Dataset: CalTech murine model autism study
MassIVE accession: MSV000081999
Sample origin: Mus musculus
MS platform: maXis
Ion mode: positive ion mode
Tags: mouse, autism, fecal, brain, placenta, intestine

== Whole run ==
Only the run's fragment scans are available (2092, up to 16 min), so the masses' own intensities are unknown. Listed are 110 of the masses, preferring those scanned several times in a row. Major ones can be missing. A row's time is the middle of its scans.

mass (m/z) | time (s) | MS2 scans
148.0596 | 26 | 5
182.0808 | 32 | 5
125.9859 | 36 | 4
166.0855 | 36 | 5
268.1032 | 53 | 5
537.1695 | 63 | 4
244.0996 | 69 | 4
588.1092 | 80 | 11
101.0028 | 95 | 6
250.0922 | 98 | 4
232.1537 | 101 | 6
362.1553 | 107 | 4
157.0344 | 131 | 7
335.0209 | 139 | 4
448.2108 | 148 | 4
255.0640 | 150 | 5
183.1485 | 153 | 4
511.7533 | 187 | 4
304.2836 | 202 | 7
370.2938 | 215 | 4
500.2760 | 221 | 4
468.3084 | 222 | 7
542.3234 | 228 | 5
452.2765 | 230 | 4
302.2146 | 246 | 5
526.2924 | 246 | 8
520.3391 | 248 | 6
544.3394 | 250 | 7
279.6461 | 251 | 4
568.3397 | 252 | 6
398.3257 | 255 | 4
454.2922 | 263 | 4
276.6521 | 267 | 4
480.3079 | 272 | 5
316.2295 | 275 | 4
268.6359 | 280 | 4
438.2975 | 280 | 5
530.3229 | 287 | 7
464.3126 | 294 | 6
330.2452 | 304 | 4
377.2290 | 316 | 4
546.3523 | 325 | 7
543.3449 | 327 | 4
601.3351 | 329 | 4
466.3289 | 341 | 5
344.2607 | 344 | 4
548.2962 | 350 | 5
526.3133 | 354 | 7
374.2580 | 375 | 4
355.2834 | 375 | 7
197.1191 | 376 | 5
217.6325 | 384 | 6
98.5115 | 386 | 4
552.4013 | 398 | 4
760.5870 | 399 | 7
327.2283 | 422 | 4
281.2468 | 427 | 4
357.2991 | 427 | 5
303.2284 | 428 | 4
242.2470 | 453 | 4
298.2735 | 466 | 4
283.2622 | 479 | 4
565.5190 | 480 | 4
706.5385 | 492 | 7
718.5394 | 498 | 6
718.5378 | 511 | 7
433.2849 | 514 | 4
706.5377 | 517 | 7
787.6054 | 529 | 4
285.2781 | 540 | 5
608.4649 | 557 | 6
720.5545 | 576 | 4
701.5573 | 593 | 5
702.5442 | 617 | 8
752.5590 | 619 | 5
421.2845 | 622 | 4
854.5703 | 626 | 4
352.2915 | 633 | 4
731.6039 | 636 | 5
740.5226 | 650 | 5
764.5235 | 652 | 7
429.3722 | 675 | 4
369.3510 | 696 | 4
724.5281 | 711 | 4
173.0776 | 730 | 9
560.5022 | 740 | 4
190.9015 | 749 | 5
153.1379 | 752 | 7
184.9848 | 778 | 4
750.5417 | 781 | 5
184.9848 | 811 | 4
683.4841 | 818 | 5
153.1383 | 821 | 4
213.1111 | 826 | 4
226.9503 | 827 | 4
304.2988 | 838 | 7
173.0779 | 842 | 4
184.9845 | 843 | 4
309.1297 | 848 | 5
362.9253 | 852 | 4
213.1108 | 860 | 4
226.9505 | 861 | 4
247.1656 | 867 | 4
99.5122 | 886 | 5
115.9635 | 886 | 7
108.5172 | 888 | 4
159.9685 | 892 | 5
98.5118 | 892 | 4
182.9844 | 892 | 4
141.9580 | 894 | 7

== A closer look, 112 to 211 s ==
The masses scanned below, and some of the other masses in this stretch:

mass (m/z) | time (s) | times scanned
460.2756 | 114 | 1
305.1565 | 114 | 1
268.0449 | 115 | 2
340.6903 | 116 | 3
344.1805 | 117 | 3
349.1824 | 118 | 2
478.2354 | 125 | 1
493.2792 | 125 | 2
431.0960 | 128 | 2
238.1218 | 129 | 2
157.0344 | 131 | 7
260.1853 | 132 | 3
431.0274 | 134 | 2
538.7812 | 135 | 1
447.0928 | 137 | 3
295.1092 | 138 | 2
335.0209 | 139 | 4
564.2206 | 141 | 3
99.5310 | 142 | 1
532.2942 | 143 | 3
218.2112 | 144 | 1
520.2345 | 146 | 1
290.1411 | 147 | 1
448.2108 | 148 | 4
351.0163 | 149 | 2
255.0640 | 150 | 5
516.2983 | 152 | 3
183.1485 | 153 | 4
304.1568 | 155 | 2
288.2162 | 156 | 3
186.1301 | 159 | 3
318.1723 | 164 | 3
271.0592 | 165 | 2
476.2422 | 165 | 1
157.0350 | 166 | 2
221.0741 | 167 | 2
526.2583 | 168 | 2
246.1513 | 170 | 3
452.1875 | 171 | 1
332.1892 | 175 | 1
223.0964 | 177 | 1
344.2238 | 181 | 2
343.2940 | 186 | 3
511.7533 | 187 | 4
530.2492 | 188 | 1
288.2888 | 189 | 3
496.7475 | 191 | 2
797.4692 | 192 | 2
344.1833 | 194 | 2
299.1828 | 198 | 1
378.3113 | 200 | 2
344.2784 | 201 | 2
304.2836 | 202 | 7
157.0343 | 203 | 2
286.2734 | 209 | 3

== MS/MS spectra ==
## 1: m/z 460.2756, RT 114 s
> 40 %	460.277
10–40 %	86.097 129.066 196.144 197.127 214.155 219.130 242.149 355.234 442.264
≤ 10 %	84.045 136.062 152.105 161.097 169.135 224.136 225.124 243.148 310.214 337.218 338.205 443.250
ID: Likely formula C20H37N5O7 ([M+H]+, ion C20H38N5O7+). Confidence 0.96.
Fragment ions: 86.097 = C5H12N+ | 129.066 = C5H9N2O2+ | 136.062 = C5H6N5+ | 152.105 = C7H12N4+• | 196.144 = C10H18N3O+ | 197.127 = C10H17N2O2+ | 225.124 = C11H17N2O3+ | 242.149 = C11H20N3O3+ | 243.148 = C15H19N2O+ | 338.205 = C17H28N3O4+ loss of C3H10N2O3 | 442.264 = C20H36N5O6+ loss of H2O | 443.250 = C20H35N4O7+ loss of NH3 | 460.277 = precursor

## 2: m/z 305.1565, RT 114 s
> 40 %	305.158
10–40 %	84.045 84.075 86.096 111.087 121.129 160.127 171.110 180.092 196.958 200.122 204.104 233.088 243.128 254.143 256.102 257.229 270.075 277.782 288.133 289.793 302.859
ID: Fragments with one fitting formula: 86.096 C5H12N+, 84.045 C4H6NO+. Possible markers: 86.096 (leucine or isoleucine immonium), 84.045 (glutamate or glutamine fragment).

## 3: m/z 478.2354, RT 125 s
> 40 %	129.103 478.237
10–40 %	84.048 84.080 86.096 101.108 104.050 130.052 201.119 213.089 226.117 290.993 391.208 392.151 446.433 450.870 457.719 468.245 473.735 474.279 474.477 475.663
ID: Fragments with one fitting formula: 86.096 C5H12N+, 84.080 C5H10N+. Possible markers: 86.096 (leucine or isoleucine immonium), 84.080 (lysine or pipecolate immonium).

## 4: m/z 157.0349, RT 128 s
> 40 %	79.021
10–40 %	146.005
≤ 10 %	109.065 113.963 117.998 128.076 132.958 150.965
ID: Composition C4H13O2S2+; not identified further. Confidence 0.98.
Fragment ions: 79.021 = C2H7OS+ loss of C2H6OS

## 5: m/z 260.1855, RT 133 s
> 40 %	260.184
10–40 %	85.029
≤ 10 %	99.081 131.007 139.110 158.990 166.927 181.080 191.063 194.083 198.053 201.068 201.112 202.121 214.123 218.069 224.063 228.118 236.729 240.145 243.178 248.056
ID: Composition C13H26NO4+; not identified further. Confidence 0.99. Likely class: Fatty Acyls.
Fragment ions: 85.029 = C4H5O2+ loss of C9H21NO2 | 99.081 = C6H11O+ loss of C7H15NO3 | 139.110 = C9H15O+ loss of C4H11NO3 | 201.112 = C10H17O4+ loss of C3H9N | 260.184 = precursor

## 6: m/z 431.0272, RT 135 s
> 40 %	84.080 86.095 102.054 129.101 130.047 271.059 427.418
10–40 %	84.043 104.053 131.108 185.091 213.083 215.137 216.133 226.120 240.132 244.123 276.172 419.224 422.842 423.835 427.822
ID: Fragments with one fitting formula: 86.095 C5H12N+, 84.080 C5H10N+. Possible markers: 86.095 (leucine or isoleucine immonium), 84.080 (lysine or pipecolate immonium).

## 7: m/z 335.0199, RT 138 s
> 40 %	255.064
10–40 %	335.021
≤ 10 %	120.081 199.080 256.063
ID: Tentative composition C15H11O7S+. A better scan would help confirm this. Confidence 0.77.
Fragment ions: 255.064 = C15H11O4+ loss of SO3 | 335.021 = precursor
Structure candidates for C15H10O7S [M+H]+, most likely first: Daidzein 4'-sulfate, O=c1c(-c2ccc(OS(=O)(=O)O)cc2)coc2cc(O)ccc12 15% | [3-(4-hydroxyphenyl)-4-oxochromen-7-yl] hydrogen sulfate, O=c1c(-c2ccc(O)cc2)coc2cc(OS(=O)(=O)O)ccc12 4% | (5-hydroxy-4-oxo-2-phenylchromen-7-yl) hydrogen sulfate, O=c1cc(-c2ccccc2)oc2cc(OS(=O)(=O)O)cc(O)c12 4% | not listed 77%

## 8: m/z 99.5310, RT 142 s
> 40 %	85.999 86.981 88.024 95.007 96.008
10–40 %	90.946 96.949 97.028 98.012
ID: Unassigned.

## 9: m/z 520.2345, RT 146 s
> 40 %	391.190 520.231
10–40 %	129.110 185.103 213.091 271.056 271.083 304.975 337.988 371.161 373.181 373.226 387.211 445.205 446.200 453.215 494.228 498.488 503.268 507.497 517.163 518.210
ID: Neutral losses: C5H7NO3 to 391.190.

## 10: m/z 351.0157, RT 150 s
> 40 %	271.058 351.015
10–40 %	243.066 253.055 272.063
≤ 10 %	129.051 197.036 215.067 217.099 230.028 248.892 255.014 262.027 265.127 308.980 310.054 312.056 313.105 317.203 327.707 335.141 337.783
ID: Tentative composition C15H11O8S+. Confidence 0.57.
Fragment ions: 271.058 = C15H11O5+ loss of SO3 | 351.015 = precursor

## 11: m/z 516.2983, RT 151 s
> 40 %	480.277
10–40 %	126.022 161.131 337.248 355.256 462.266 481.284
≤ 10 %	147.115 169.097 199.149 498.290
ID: Formula C26H45NO7S, ion [M+H]+. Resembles taurohyocholic acid (CC(CCC(=O)NCCS(=O)(=O)O)C1CCC2C3C(O)C(O)C4CC(O)CCC4(C)C3CCC12C) but not peak for peak; possibly an isomer. Class: Lipids and lipid-like molecules > Steroids and steroid derivatives.
Fragment ions: 126.022 = C2H8NO3S+ | 462.266 = C26H40NO4S+ loss of 3 H2O | 480.277 = C26H42NO5S+ loss of 2 H2O | 481.284 = C26H43NO5S+•

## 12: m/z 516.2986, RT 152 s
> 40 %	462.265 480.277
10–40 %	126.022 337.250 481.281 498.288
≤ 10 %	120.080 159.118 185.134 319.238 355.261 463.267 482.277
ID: taurohyocholic acid, CC(CCC(=O)NCCS(=O)(=O)O)C1CCC2C3C(O)C(O)C4CC(O)CCC4(C)C3CCC12C or a close isomer (C26H45NO7S, [M+H]+). Confidence 0.94. Likely class: Steroids and steroid derivatives.
Fragment ions: 120.080 = C8H10N+ | 126.022 = C2H8NO3S+ | 185.134 = C11H21S+ | 337.250 = C24H33O+ | 355.261 = C24H35O2+ | 462.265 = C26H40NO4S+ loss of 3 H2O | 480.277 = C26H42NO5S+ loss of 2 H2O | 498.288 = C26H44NO6S+ loss of H2O
Structure candidates for C26H45NO7S [M+H]+, most likely first: taurohyocholic acid, CC(CCC(=O)NCCS(=O)(=O)O)C1CCC2C3C(O)C(O)C4CC(O)CCC4(C)C3CCC12C 28% | CC(CCC(=O)NCCS(=O)(=O)O)C1CCC2C3CC(O)C4CC(O)CCC4(C)C3CC(O)C12C 7% | CC(CCC(=O)NCCS(=O)(=O)O)C1CCC2C3(O)CCC4CC(O)CCC4(C)C3CC(O)C12C 5% | not listed 60%

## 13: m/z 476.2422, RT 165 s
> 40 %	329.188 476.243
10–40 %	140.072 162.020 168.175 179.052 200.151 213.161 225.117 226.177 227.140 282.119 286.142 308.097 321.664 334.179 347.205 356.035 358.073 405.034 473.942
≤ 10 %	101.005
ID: Fragments with one fitting formula: 168.175 C11H22N+.

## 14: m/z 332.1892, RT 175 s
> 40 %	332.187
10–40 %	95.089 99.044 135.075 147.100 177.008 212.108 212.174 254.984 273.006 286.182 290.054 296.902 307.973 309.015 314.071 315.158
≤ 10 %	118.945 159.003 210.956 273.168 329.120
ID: Neutral losses: CH2O2 to 286.182. Fragments with one fitting formula: 99.044 C5H7O2+.

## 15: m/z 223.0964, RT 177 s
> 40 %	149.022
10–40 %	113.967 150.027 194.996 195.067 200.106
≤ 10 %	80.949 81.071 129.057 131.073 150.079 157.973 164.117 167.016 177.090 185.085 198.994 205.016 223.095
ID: Likely formula C12H14O4 ([M+H]+, ion C12H15O4+). Confidence 0.94.
Fragment ions: 149.022 = C8H5O3+ loss of C4H10O | 177.090 = C11H13O2+ loss of CH2O2 | 223.095 = precursor

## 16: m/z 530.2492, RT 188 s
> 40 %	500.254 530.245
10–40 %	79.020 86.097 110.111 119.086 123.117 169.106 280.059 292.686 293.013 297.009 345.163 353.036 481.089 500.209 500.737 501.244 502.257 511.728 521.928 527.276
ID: Fragments with one fitting formula: 123.117 C9H15+, 119.086 C9H11+, 86.097 C5H12N+. Possible markers: 86.097 (leucine or isoleucine immonium).

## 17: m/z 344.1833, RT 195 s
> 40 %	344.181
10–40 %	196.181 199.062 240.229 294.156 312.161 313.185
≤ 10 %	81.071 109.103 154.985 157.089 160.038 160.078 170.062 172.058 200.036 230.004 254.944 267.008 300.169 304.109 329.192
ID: No annotation.

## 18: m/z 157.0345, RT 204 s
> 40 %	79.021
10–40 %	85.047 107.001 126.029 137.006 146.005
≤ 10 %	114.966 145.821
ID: Tentative composition C4H13O2S2+. Confidence 0.89.
Fragment ions: 79.021 = C2H7OS+ loss of C2H6OS

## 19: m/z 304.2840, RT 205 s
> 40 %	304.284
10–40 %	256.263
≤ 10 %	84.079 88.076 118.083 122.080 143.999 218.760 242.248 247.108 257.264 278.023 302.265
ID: Tentative composition C17H38NO3+. A better scan would help confirm this. Confidence 0.79.
Fragment ions: 88.076 = C4H10NO+ | 122.080 = C4H12NO3+ loss of C13H26 | 256.263 = C16H34NO+ loss of CH4O2 | 304.284 = precursor

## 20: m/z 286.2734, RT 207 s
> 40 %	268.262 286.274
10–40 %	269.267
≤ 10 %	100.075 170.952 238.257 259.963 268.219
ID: Likely formula C17H35NO2 ([M+H]+, ion C17H36NO2+). A better scan would help confirm this. Confidence 0.70.
Fragment ions: 100.075 = C5H10NO+ loss of C12H26O | 268.262 = C17H34NO+ loss of H2O | 286.274 = precursor

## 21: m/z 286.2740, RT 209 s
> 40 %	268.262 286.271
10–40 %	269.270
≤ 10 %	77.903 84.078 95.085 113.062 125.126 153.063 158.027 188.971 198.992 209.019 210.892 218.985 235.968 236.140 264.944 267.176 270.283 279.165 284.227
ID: Neutral losses: H2O to 268.262. Candidate ion formulas, none certain: C17H36NO2+, score 0.73. The first would be C17H35NO2 as [M+H]+. Assuming C17H36NO2+: assigned product ions: 268.262 C17H34NO+, 95.085 C7H11+.

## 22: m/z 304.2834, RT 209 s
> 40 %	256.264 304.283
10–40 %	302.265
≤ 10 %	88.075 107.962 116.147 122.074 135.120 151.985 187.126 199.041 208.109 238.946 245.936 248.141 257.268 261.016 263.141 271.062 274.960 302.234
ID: Tentative composition C17H38NO3+. A better scan would help confirm this.

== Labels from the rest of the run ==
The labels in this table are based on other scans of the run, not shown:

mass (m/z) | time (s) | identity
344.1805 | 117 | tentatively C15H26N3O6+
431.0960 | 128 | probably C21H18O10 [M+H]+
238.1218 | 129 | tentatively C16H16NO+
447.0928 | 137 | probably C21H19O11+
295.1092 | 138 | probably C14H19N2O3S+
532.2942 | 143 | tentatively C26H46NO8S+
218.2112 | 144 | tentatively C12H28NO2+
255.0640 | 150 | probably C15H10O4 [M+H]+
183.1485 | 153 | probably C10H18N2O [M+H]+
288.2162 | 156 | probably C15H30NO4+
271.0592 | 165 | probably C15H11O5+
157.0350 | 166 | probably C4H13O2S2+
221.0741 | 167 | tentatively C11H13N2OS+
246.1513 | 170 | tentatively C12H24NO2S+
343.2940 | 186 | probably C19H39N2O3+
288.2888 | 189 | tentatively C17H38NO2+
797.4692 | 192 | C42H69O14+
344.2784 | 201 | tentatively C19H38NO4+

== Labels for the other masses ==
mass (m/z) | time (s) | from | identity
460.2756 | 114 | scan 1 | probably C20H37N5O7 [M+H]+
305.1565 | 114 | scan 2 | unassigned
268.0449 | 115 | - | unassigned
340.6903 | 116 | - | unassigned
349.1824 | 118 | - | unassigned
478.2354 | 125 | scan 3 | unassigned
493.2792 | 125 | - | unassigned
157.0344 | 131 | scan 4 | C4H13O2S2+
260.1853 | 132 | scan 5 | C13H26NO4+
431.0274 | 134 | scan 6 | unassigned
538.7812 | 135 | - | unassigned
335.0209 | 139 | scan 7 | tentatively C15H11O7S+
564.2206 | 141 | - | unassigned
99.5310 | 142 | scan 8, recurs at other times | unassigned (perhaps background, or a peak's tail)
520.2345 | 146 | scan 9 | unassigned
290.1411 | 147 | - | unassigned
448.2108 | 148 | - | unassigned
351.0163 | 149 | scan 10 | tentatively C15H11O8S+
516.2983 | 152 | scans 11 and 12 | taurohyocholic acid or an isomer, C26H45NO7S [M+H]+
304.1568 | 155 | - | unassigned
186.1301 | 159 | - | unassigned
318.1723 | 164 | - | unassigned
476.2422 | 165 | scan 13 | unassigned
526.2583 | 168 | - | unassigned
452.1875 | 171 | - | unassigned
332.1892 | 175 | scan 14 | unassigned
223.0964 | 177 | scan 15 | probably C12H14O4 [M+H]+
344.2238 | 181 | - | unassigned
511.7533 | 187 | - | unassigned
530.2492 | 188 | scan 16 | unassigned
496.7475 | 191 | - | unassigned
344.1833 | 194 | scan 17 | unassigned
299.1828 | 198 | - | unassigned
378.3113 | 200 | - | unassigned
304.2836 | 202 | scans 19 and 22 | tentatively C17H38NO3+
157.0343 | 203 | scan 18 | tentatively C4H13O2S2+
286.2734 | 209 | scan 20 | probably C17H35NO2 [M+H]+